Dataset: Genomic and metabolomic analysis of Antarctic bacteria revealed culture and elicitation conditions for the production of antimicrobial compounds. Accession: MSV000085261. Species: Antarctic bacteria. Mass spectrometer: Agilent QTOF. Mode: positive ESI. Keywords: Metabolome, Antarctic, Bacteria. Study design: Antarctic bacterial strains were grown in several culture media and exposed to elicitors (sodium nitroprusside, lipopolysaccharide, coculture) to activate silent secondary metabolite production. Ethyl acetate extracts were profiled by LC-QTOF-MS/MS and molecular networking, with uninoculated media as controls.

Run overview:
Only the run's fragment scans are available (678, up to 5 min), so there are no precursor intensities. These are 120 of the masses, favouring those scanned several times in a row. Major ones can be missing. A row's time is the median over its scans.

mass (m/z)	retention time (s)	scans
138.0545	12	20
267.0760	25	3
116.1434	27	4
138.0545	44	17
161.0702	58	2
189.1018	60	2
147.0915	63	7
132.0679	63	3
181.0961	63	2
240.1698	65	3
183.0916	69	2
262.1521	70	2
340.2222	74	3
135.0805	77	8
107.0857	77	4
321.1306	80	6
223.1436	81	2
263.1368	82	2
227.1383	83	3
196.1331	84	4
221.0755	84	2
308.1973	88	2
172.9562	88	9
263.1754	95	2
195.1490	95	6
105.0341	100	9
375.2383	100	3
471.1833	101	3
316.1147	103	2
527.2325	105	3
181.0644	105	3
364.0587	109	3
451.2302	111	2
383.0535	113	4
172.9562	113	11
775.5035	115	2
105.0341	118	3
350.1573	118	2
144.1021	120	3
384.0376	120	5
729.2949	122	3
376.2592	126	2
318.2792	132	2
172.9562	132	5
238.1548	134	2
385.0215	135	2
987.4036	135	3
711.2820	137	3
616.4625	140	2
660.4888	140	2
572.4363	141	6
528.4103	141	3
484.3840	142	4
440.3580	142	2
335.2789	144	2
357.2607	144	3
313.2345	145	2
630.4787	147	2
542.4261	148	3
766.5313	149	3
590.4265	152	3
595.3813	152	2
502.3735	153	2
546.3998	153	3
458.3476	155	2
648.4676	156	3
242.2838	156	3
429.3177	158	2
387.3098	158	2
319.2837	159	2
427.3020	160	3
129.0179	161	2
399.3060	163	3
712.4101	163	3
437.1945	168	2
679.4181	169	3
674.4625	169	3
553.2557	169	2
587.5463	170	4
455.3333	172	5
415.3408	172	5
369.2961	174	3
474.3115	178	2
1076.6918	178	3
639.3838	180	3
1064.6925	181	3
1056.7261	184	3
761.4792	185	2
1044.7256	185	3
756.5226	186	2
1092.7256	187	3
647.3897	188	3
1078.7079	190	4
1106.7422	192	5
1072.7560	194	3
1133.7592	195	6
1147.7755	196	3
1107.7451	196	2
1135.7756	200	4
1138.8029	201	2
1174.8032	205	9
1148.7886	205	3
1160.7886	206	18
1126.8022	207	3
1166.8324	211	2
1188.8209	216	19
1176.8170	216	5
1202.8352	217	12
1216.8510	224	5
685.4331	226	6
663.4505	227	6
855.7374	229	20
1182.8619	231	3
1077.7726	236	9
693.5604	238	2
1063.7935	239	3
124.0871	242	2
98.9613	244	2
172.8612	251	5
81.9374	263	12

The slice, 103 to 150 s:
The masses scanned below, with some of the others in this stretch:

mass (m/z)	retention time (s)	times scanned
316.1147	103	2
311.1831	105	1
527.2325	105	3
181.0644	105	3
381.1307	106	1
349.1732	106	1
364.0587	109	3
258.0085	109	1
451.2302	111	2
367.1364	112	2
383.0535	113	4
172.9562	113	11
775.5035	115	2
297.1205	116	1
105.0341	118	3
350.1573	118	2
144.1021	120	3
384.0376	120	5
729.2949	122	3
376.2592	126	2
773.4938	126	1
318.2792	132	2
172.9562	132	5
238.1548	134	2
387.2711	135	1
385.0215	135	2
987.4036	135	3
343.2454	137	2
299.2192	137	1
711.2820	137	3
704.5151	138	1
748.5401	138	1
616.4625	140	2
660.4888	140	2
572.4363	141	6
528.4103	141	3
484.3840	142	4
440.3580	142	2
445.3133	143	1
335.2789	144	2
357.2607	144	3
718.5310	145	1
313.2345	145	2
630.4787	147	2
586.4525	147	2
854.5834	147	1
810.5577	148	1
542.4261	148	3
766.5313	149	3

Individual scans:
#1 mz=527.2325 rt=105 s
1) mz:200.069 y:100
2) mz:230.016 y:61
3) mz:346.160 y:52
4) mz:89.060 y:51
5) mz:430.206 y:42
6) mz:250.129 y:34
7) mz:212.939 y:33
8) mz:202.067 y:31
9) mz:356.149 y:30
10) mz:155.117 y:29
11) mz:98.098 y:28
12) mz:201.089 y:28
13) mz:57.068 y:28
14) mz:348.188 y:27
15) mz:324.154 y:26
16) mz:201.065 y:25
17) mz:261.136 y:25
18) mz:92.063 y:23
Losses from the precursor: C8H13NO5 to 324.154. Fragments with one fitting formula: 89.060 C4H9O2+, 57.068 C4H9+. Commonly read as 89.060 (polyethylene glycol unit), though other structures fit. No formula scored well. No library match.

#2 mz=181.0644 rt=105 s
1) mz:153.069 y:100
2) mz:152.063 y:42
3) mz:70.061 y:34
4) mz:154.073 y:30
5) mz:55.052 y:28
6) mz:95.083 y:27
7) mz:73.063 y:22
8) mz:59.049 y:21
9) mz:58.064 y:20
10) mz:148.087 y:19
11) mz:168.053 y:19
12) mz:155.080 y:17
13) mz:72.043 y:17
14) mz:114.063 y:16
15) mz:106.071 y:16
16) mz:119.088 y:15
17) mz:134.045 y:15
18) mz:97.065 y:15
Likely formula C13H8O ([M+H]+, ion C13H9O+). Much of the strong signal is not assigned to this ion.

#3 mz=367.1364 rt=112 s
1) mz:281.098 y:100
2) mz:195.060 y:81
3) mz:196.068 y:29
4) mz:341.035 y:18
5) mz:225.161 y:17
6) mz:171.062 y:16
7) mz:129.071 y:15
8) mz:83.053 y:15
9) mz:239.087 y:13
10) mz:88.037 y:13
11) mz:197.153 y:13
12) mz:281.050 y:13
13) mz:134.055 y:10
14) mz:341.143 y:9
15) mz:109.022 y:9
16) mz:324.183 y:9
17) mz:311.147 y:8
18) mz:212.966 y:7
Ion formula C16H24NaO8+; adduct and structure open. A better scan would help confirm this. Estimated probability 0.92.
Peaks:
m/z 129.071 C10H9+
m/z 171.062 C6H12NaO4+
m/z 195.060 C8H12NaO4+
m/z 197.153 C12H21O2+
m/z 239.087 C10H16NaO5+
m/z 281.098 C12H18NaO6+

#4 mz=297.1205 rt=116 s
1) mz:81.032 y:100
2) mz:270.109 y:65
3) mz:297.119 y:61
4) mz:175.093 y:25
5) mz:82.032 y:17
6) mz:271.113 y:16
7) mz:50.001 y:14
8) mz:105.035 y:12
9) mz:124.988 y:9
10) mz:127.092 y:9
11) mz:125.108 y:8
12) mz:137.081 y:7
Losses from the precursor: HCN to 270.109. Fragments with one fitting formula: 125.108 C7H13N2+. No formula scored well. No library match.

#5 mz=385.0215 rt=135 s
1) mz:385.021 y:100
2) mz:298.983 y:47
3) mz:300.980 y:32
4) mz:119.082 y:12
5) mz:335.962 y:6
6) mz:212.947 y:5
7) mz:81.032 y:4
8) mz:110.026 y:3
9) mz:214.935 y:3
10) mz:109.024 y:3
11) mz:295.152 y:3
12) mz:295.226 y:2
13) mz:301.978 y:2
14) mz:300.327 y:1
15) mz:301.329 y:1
Likely inorganic or metal-containing ion. Estimated probability 0.80.

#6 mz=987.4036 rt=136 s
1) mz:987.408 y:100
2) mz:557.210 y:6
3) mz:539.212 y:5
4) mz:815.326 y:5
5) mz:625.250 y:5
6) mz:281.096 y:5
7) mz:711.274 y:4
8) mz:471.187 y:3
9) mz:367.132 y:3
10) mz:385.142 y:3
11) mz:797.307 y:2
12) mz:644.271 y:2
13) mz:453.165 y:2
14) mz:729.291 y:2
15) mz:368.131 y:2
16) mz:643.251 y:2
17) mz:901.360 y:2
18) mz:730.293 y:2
Likely formula C44H68O23 ([M+Na]+, ion C44H68NaO23+). Estimated probability 0.91. Likely class: Carboxylic acids and derivatives.
Candidates for C44H68O23 [M+Na]+, with the chance of each:
CC(O)CC(=O)OC(C)CC(=O)OC(C)CC(=O)OC(C)CC(=O)OC(C)CC(=O)OC(C)CC(=O)OC(C)CC(=O)OC(C)CC(=O)OC(C)CC(=O)OC(C)CC(=O)OC(C)CC(=O)O (in silico) 0.20
not listed 0.80
Peaks:
m/z 281.096 C21H13O+
m/z 557.210 C22H37O16+
m/z 711.274 C30H47O19+
m/z 987.408 C44H68NaO23+ precursor

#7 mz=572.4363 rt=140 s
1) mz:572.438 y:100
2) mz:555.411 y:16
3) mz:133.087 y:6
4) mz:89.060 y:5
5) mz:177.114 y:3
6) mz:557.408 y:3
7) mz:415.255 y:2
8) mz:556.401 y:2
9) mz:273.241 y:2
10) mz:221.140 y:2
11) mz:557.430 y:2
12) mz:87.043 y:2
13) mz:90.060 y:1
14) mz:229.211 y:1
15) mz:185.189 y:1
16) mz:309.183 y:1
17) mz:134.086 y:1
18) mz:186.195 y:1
Ion formula C28H62NO10+; adduct and structure open. Estimated probability 0.99.
Peaks:
m/z 87.043 C4H7O2+
m/z 89.060 C4H9O2+
m/z 133.087 C6H13O3+
m/z 185.189 C12H25O+
m/z 273.241 C16H33O3+
m/z 415.255 C18H39O10+
m/z 555.411 C28H59O10+
m/z 556.401 C27H58NO10+
m/z 572.438 C28H62NO10+ precursor

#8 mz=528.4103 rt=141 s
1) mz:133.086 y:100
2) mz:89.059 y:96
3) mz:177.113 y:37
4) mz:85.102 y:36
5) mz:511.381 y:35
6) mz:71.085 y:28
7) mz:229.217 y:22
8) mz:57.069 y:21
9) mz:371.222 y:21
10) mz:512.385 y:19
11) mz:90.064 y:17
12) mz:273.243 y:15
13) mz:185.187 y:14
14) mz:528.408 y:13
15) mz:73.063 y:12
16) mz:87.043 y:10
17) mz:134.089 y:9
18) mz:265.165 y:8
Tentatively CCCCCCCCCCOCCOCCOCCOCCOCCOCCOCCOCCO or a related isomer (C26H54O9, [M+NH4]+). Estimated probability 0.69. Likely class: Organooxygen compounds.
Peaks:
m/z 57.069 C4H9+
m/z 71.085 C5H11+
m/z 85.102 C6H13+
m/z 87.043 C4H7O2+
m/z 89.059 C4H9O2+
m/z 133.086 C6H13O3+
m/z 177.113 C8H17O4+
m/z 229.217 C14H29O2+
m/z 265.165 C12H25O6+
m/z 273.243 C16H33O3+
m/z 511.381 C26H55O9+
m/z 528.408 C26H58NO9+ precursor

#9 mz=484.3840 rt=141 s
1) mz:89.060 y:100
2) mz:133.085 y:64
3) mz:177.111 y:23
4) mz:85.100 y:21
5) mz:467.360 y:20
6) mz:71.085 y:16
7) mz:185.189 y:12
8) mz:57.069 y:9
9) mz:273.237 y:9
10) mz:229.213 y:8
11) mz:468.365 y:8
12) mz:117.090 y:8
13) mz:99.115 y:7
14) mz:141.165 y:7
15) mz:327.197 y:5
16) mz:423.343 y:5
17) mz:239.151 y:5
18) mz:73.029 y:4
Tentatively CCCCCCCCCCOCCOCCOCCOCCOCCOCCOCCO or a related isomer (C24H50O8, [M+NH4]+). Estimated probability 0.66. Likely class: Organooxygen compounds.
Peaks:
m/z 57.069 C4H9+
m/z 71.085 C5H11+
m/z 73.029 C3H5O2+
m/z 85.100 C6H13+
m/z 89.060 C4H9O2+
m/z 99.115 C7H15+
m/z 117.090 C6H13O2+
m/z 133.085 C6H13O3+
m/z 141.165 C10H21+
m/z 177.111 C8H17O4+
m/z 185.189 C12H25O+
m/z 327.197 C14H31O8+
m/z 467.360 C24H51O8+

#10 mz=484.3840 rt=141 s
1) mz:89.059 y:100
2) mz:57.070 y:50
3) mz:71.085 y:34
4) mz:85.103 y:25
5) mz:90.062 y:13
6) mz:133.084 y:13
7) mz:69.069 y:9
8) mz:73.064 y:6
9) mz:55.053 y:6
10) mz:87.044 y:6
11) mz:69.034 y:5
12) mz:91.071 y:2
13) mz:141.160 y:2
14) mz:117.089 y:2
Tentatively CCCCCCCCCCOCCOCCOCCOCCOCCOCCOCCO or a related isomer (C24H50O8, [M+NH4]+). Estimated probability 0.60. Likely class: Organooxygen compounds.
Peaks:
m/z 55.053 C4H7+
m/z 57.070 C4H9+
m/z 69.034 C4H5O+
m/z 69.069 C5H9+
m/z 71.085 C5H11+
m/z 73.064 C4H9O+
m/z 87.044 C4H7O2+
m/z 89.059 C4H9O2+
m/z 133.084 C6H13O3+

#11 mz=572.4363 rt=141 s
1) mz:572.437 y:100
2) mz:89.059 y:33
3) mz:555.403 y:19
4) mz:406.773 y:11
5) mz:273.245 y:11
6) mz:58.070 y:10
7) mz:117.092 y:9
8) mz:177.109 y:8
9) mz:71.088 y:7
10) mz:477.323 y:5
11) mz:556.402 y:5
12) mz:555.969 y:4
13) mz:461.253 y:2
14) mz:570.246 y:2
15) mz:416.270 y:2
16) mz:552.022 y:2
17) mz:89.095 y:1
Ion formula C28H62NO10+; adduct and structure open. A better scan would help confirm this. Estimated probability 0.92.
Peaks:
m/z 89.059 C4H9O2+
m/z 117.092 C6H13O2+
m/z 555.403 C28H59O10+
m/z 556.402 C27H58NO10+
m/z 572.437 C28H62NO10+ precursor

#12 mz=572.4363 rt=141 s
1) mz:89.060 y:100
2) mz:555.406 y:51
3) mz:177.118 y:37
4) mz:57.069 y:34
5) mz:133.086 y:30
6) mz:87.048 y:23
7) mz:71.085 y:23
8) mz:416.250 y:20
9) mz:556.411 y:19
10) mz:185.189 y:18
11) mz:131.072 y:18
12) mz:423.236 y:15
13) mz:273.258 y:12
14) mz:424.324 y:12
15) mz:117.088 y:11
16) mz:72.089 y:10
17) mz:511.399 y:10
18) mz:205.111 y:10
Tentative composition C28H62NO10+. Estimated probability 0.58.
Peaks:
m/z 57.069 C4H9+
m/z 71.085 C5H11+
m/z 89.060 C4H9O2+
m/z 133.086 C6H13O3+
m/z 185.189 C12H25O+
m/z 273.258 C20H33+
m/z 416.250 C17H38NO10+
m/z 424.324 C21H46NO7+
m/z 555.406 C28H59O10+

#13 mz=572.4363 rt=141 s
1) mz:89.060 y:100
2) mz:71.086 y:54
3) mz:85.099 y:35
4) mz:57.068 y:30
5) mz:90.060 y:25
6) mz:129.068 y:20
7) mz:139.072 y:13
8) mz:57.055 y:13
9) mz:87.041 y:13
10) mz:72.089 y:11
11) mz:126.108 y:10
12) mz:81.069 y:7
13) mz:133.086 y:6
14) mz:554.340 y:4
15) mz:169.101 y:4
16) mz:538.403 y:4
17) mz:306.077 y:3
Tentatively CCCCCCCCCCOCCOCCOCCOCCOCCOCCOCCOCCOCCO or a related isomer (C28H58O10, [M+NH4]+).

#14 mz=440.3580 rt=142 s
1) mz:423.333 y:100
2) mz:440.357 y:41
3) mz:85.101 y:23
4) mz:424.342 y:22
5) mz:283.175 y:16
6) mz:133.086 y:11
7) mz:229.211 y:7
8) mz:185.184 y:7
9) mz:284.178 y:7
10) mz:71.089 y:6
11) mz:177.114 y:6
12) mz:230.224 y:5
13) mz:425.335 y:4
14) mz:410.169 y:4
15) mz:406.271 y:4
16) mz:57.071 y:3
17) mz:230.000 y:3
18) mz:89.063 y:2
Tentatively CCCCCCCCCCOCCOCCOCCOCCOCCOCCO or a related isomer (C22H46O7, [M+NH4]+). Estimated probability 0.59. Likely class: Organooxygen compounds.
Peaks:
m/z 85.101 C6H13+
m/z 133.086 C6H13O3+
m/z 283.175 C12H27O7+
m/z 423.333 C22H47O7+
m/z 440.357 C22H50NO7+ precursor

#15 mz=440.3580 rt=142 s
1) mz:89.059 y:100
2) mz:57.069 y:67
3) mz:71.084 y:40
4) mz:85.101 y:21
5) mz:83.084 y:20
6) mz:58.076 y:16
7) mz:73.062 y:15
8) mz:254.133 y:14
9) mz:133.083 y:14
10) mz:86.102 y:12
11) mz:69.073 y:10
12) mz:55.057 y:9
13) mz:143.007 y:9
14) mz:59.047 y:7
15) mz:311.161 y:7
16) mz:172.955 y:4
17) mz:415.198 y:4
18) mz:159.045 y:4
Tentatively CCCCCCCCCCOCCOCCOCCOCCOCCOCCO or a related isomer (C22H46O7, [M+NH4]+). Estimated probability 0.51. Likely class: Organooxygen compounds.
Peaks:
m/z 57.069 C4H9+
m/z 71.084 C5H11+
m/z 83.084 C6H11+
m/z 85.101 C6H13+
m/z 89.059 C4H9O2+

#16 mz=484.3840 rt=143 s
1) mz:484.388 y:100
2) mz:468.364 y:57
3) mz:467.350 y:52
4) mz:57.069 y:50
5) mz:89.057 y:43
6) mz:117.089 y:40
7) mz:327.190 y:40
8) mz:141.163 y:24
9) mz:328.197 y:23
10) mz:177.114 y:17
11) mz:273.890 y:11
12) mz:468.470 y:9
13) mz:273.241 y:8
Fragments with one fitting formula: 141.163 C10H21+, 57.069 C4H9+. No formula scored well. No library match.

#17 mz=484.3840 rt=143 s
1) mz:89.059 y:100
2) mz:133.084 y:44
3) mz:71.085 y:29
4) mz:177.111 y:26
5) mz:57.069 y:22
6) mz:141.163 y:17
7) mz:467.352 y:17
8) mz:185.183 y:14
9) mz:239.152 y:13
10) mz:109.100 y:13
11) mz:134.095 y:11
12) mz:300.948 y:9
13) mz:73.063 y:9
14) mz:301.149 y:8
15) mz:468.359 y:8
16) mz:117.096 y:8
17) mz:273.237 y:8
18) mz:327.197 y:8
Tentatively CCCCCCCCCCOCCOCCOCCOCCOCCOCCOCCO or a related isomer (C24H50O8, [M+NH4]+). Estimated probability 0.64. Likely class: Organooxygen compounds.
Peaks:
m/z 57.069 C4H9+
m/z 71.085 C5H11+
m/z 73.063 C4H9O+
m/z 89.059 C4H9O2+
m/z 109.100 C8H13+
m/z 133.084 C6H13O3+
m/z 141.163 C10H21+
m/z 177.111 C8H17O4+
m/z 467.352 C24H51O8+

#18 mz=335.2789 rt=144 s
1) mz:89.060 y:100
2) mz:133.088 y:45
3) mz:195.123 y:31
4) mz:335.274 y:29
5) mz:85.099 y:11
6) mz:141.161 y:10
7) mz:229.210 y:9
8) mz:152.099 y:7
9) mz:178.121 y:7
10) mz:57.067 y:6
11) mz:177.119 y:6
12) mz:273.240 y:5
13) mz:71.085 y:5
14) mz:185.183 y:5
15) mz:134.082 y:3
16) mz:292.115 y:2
Likely formula C18H38O5 ([M+H]+, ion C18H39O5+). A better scan would help confirm this. Estimated probability 0.79.
Candidates for C18H38O5 [M+H]+, with the chance of each:
2-[2-[2-(2-decoxyethoxy)ethoxy]ethoxy]ethanol, CCCCCCCCCCOCCOCCOCCOCCO 0.31
2-[2-[2-[2-(8-methylnonoxy)ethoxy]ethoxy]ethoxy]ethanol, CC(C)CCCCCCCOCCOCCOCCOCCO 0.03
not listed 0.66
Peaks:
m/z 71.085 C5H11+
m/z 195.123 C8H19O5+
m/z 273.240 C16H33O3+
m/z 335.274 C18H39O5+ precursor

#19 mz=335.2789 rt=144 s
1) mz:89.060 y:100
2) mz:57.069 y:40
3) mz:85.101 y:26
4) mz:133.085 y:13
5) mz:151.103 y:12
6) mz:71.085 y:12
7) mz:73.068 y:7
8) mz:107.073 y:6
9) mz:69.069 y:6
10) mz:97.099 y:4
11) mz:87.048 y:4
Tentatively 2-[2-[2-(2-decoxyethoxy)ethoxy]ethoxy]ethanol, CCCCCCCCCCOCCOCCOCCOCCO or a related isomer (C18H38O5, [M+H]+). Estimated probability 0.68. Likely class: Organooxygen compounds.
Peaks:
m/z 57.069 C4H9+
m/z 69.069 C5H9+
m/z 71.085 C5H11+
m/z 85.101 C6H13+

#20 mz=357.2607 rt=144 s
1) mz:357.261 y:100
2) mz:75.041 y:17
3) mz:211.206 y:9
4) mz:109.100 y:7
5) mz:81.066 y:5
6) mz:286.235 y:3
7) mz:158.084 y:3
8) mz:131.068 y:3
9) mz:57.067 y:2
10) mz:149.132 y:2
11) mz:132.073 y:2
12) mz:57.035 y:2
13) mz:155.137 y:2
Elutes with scan 19, and together they fit one molecule, C18H38O5, as [M+H]+ there and [M+Na]+ here. From this scan alone: Tentative composition C20H37O5+. A better scan would help confirm this.

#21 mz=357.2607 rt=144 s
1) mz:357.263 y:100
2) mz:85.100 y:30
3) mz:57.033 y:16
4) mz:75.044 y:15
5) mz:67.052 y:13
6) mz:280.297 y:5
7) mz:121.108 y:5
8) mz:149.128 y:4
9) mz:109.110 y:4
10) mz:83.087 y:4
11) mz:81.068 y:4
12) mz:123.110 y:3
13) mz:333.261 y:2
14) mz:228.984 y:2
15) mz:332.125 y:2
Elutes with scan 19, and the two masses fit one molecule, C18H38O5, as [M+H]+ there and [M+Na]+ here. Going by this scan only: Likely formula C20H36O5 ([M+H]+, ion C20H37O5+). A better scan would help confirm this. Estimated probability 0.79.
Peaks:
m/z 57.033 C3H5O+
m/z 75.044 C3H7O2+
m/z 81.068 C6H9+
m/z 83.087 C6H11+
m/z 85.100 C6H13+
m/z 357.263 C20H37O5+ precursor

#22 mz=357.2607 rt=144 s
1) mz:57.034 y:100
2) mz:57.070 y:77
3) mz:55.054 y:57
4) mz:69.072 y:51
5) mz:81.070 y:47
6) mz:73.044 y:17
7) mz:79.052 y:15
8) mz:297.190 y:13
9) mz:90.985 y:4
Appears at about the same time as scan 19, and the two masses fit one molecule, C18H38O5, as [M+H]+ there and [M+Na]+ here. Tentatively 2-[2-[2-(2-decoxyethoxy)ethoxy]ethoxy]ethanol, CCCCCCCCCCOCCOCCOCCOCCO or a related isomer (C18H38O5, [M+Na]+). Estimated probability 0.64. Likely class: Organooxygen compounds. Another ion of the same compound would help confirm this.
Peaks:
m/z 55.054 C4H7+
m/z 57.034 C3H5O+
m/z 57.070 C4H9+
m/z 81.070 C6H9+

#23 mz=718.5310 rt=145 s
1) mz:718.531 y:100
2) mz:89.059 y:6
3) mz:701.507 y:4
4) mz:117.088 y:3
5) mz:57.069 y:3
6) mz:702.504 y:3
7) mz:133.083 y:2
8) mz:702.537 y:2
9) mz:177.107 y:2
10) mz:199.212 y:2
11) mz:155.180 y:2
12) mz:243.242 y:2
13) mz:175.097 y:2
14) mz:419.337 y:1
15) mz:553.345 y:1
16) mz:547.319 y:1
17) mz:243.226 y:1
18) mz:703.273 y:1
Tentative composition C35H76NO13+. A better scan would help confirm this.

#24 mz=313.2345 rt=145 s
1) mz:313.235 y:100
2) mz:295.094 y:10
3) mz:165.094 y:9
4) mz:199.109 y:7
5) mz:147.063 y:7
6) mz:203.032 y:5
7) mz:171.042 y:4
Ion formula C16H34NaO4+; adduct and structure open. Another ion of the same compound would help confirm this.

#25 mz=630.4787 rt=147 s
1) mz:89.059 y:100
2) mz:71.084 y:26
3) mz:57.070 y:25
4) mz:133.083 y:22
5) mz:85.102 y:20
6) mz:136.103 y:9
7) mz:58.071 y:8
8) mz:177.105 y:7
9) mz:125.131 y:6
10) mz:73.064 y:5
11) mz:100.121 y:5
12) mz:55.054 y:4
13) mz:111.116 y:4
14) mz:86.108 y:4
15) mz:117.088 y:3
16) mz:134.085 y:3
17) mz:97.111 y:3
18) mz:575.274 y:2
Tentatively CCCCCCCCCCCOCCOCCOCCOCCOCCOCCOCCOCCOCCOCCO or a related isomer (C31H64O11, [M+NH4]+). Estimated probability 0.57. Likely class: Organooxygen compounds.
Peaks:
m/z 55.054 C4H7+
m/z 57.070 C4H9+
m/z 71.084 C5H11+
m/z 73.064 C4H9O+
m/z 85.102 C6H13+
m/z 89.059 C4H9O2+
m/z 125.131 C9H17+

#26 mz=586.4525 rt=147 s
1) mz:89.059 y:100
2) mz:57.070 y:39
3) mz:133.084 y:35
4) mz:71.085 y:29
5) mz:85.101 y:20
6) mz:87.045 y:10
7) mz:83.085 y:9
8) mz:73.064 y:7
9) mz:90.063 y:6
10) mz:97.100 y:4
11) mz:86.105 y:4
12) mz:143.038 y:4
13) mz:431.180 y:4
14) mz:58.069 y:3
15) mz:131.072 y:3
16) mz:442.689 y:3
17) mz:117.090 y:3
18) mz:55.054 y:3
Tentatively CCCCCCCCCCCOCCOCCOCCOCCOCCOCCOCCOCCOCCO or a related isomer (C29H60O10, [M+NH4]+). Estimated probability 0.50. Likely class: Organooxygen compounds.
Peaks:
m/z 57.070 C4H9+
m/z 71.085 C5H11+
m/z 73.064 C4H9O+
m/z 83.085 C6H11+
m/z 85.101 C6H13+
m/z 87.045 C4H7O2+
m/z 89.059 C4H9O2+
m/z 97.100 C7H13+
m/z 133.084 C6H13O3+

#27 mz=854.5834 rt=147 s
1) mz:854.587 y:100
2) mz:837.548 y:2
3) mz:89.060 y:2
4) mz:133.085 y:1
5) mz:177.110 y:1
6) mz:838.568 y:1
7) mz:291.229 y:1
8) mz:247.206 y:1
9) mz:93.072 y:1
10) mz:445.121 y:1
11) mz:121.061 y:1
Tentative composition C43H84NO15+. Estimated probability 0.63.
Candidates for C43H80O15 [M+NH4]+, with the chance of each:
CCCCCCCCCc1ccc(OCCOCCOCCOCCOCCOCCOCCOCCOCCOCCOCCOCCOCCOCCO)cc1 0.42
not listed 0.58
Peaks:
m/z 89.060 C4H9O2+
m/z 133.085 C6H13O3+
m/z 177.110 C8H17O4+
m/z 247.206 C17H27O+
m/z 291.229 C19H31O2+
m/z 837.548 C43H81O15+
m/z 854.587 C43H84NO15+ precursor

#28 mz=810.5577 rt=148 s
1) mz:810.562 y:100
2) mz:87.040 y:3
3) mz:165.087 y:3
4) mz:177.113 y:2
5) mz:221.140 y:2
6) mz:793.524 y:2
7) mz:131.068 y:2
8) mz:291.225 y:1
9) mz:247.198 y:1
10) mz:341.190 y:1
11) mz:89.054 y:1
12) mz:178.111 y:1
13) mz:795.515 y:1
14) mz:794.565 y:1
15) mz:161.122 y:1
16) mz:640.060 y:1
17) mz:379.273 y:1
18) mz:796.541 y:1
Tentative composition C41H80NO14+. A better scan would help confirm this.

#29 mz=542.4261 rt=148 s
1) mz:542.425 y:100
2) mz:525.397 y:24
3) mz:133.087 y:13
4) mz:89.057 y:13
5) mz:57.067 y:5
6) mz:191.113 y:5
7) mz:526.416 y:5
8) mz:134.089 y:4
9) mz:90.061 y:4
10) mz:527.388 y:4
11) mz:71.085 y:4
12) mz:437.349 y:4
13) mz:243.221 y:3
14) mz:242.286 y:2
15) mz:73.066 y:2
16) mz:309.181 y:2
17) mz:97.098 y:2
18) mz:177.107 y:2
Ion formula C27H60NO9+; adduct and structure open. A better scan would help confirm this. Estimated probability 0.91.
Peaks:
m/z 71.085 C5H11+
m/z 133.087 C6H13O3+
m/z 525.397 C27H57O9+
m/z 542.425 C27H60NO9+ precursor

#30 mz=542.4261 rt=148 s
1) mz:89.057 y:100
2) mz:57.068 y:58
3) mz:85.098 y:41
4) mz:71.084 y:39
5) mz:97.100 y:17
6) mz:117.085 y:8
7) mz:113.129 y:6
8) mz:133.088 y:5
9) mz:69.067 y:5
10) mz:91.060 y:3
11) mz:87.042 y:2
Ion formula C27H60NO9+; adduct and structure open. A better scan would help confirm this. Much of the strong signal is not assigned to this ion.

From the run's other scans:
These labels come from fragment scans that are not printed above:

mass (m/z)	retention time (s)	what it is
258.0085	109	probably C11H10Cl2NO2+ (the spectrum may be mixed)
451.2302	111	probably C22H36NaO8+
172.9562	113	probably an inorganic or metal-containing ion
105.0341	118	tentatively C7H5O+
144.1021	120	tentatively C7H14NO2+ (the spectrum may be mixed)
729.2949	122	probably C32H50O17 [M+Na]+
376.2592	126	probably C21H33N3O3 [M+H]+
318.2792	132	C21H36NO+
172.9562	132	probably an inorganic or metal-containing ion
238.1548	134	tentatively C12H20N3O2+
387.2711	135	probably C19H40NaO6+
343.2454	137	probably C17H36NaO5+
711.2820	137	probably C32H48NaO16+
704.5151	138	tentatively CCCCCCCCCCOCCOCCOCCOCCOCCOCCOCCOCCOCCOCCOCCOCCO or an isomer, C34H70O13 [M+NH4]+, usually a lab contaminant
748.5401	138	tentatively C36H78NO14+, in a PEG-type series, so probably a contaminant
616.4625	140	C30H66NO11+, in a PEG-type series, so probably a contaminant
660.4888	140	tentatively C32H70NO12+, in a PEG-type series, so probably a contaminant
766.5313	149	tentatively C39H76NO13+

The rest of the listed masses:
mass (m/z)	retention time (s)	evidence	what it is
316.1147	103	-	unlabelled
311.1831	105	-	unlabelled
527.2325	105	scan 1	unlabelled
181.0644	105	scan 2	probably C13H8O [M+H]+ (the spectrum may be mixed)
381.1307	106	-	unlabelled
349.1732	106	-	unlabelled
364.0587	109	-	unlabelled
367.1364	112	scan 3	probably C16H24NaO8+
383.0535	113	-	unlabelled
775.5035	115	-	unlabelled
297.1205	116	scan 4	unlabelled
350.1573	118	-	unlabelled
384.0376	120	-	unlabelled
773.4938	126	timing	probably [2M+Na]+ of the molecule that gives 376.2592 (C21H33N3O3)
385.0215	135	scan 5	probably an inorganic or metal-containing ion
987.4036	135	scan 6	probably C44H68O23 [M+Na]+
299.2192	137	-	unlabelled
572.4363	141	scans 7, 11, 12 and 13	tentatively CCCCCCCCCCOCCOCCOCCOCCOCCOCCOCCOCCOCCO or an isomer, C28H58O10 [M+NH4]+, usually a lab contaminant
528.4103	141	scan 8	tentatively CCCCCCCCCCOCCOCCOCCOCCOCCOCCOCCOCCO or an isomer, C26H54O9 [M+NH4]+, usually a lab contaminant
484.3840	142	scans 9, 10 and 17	tentatively CCCCCCCCCCOCCOCCOCCOCCOCCOCCOCCO or an isomer, C24H50O8 [M+NH4]+, usually a lab contaminant
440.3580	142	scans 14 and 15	tentatively CCCCCCCCCCOCCOCCOCCOCCOCCOCCO or an isomer, C22H46O7 [M+NH4]+, usually a lab contaminant
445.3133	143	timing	probably [M+Na]+ of the molecule that gives 440.3580 (tentatively CCCCCCCCCCOCCOCCOCCOCCOCCOCCO or an isomer), usually a lab contaminant
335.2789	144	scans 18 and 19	tentatively 2-[2-[2-(2-decoxyethoxy)ethoxy]ethoxy]ethanol or an isomer, C18H38O5 [M+H]+, usually a lab contaminant
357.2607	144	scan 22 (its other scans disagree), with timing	probably [M+Na]+ of the molecule that gives 335.2789 (C18H38O5), usually a lab contaminant
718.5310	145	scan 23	tentatively C35H76NO13+
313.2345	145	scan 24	probably C16H34NaO4+
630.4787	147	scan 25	tentatively CCCCCCCCCCCOCCOCCOCCOCCOCCOCCOCCOCCOCCOCCO or an isomer, C31H64O11 [M+NH4]+, usually a lab contaminant
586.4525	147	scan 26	tentatively CCCCCCCCCCCOCCOCCOCCOCCOCCOCCOCCOCCOCCO or an isomer, C29H60O10 [M+NH4]+, usually a lab contaminant
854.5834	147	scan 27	tentatively C43H84NO15+
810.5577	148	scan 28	tentatively C41H80NO14+
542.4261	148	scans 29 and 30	probably C27H60NO9+

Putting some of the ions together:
- At 126 s, 2 masses probably come from one molecule, C21H33N3O3: 376.2592 [M+H]+ and 773.4938 [2M+Na]+.
- At 142 s, 2 masses probably come from one molecule, tentatively CCCCCCCCCCOCCOCCOCCOCCOCCOCCO or an isomer (C22H46O7), usually a lab contaminant: 440.3580 [M+NH4]+ and 445.3133 [M+Na]+.
- At 144 s, 2 masses probably come from one molecule, tentatively 2-[2-[2-(2-decoxyethoxy)ethoxy]ethoxy]ethanol or an isomer (C18H38O5), usually a lab contaminant: 335.2789 [M+H]+ and 357.2607 [M+Na]+.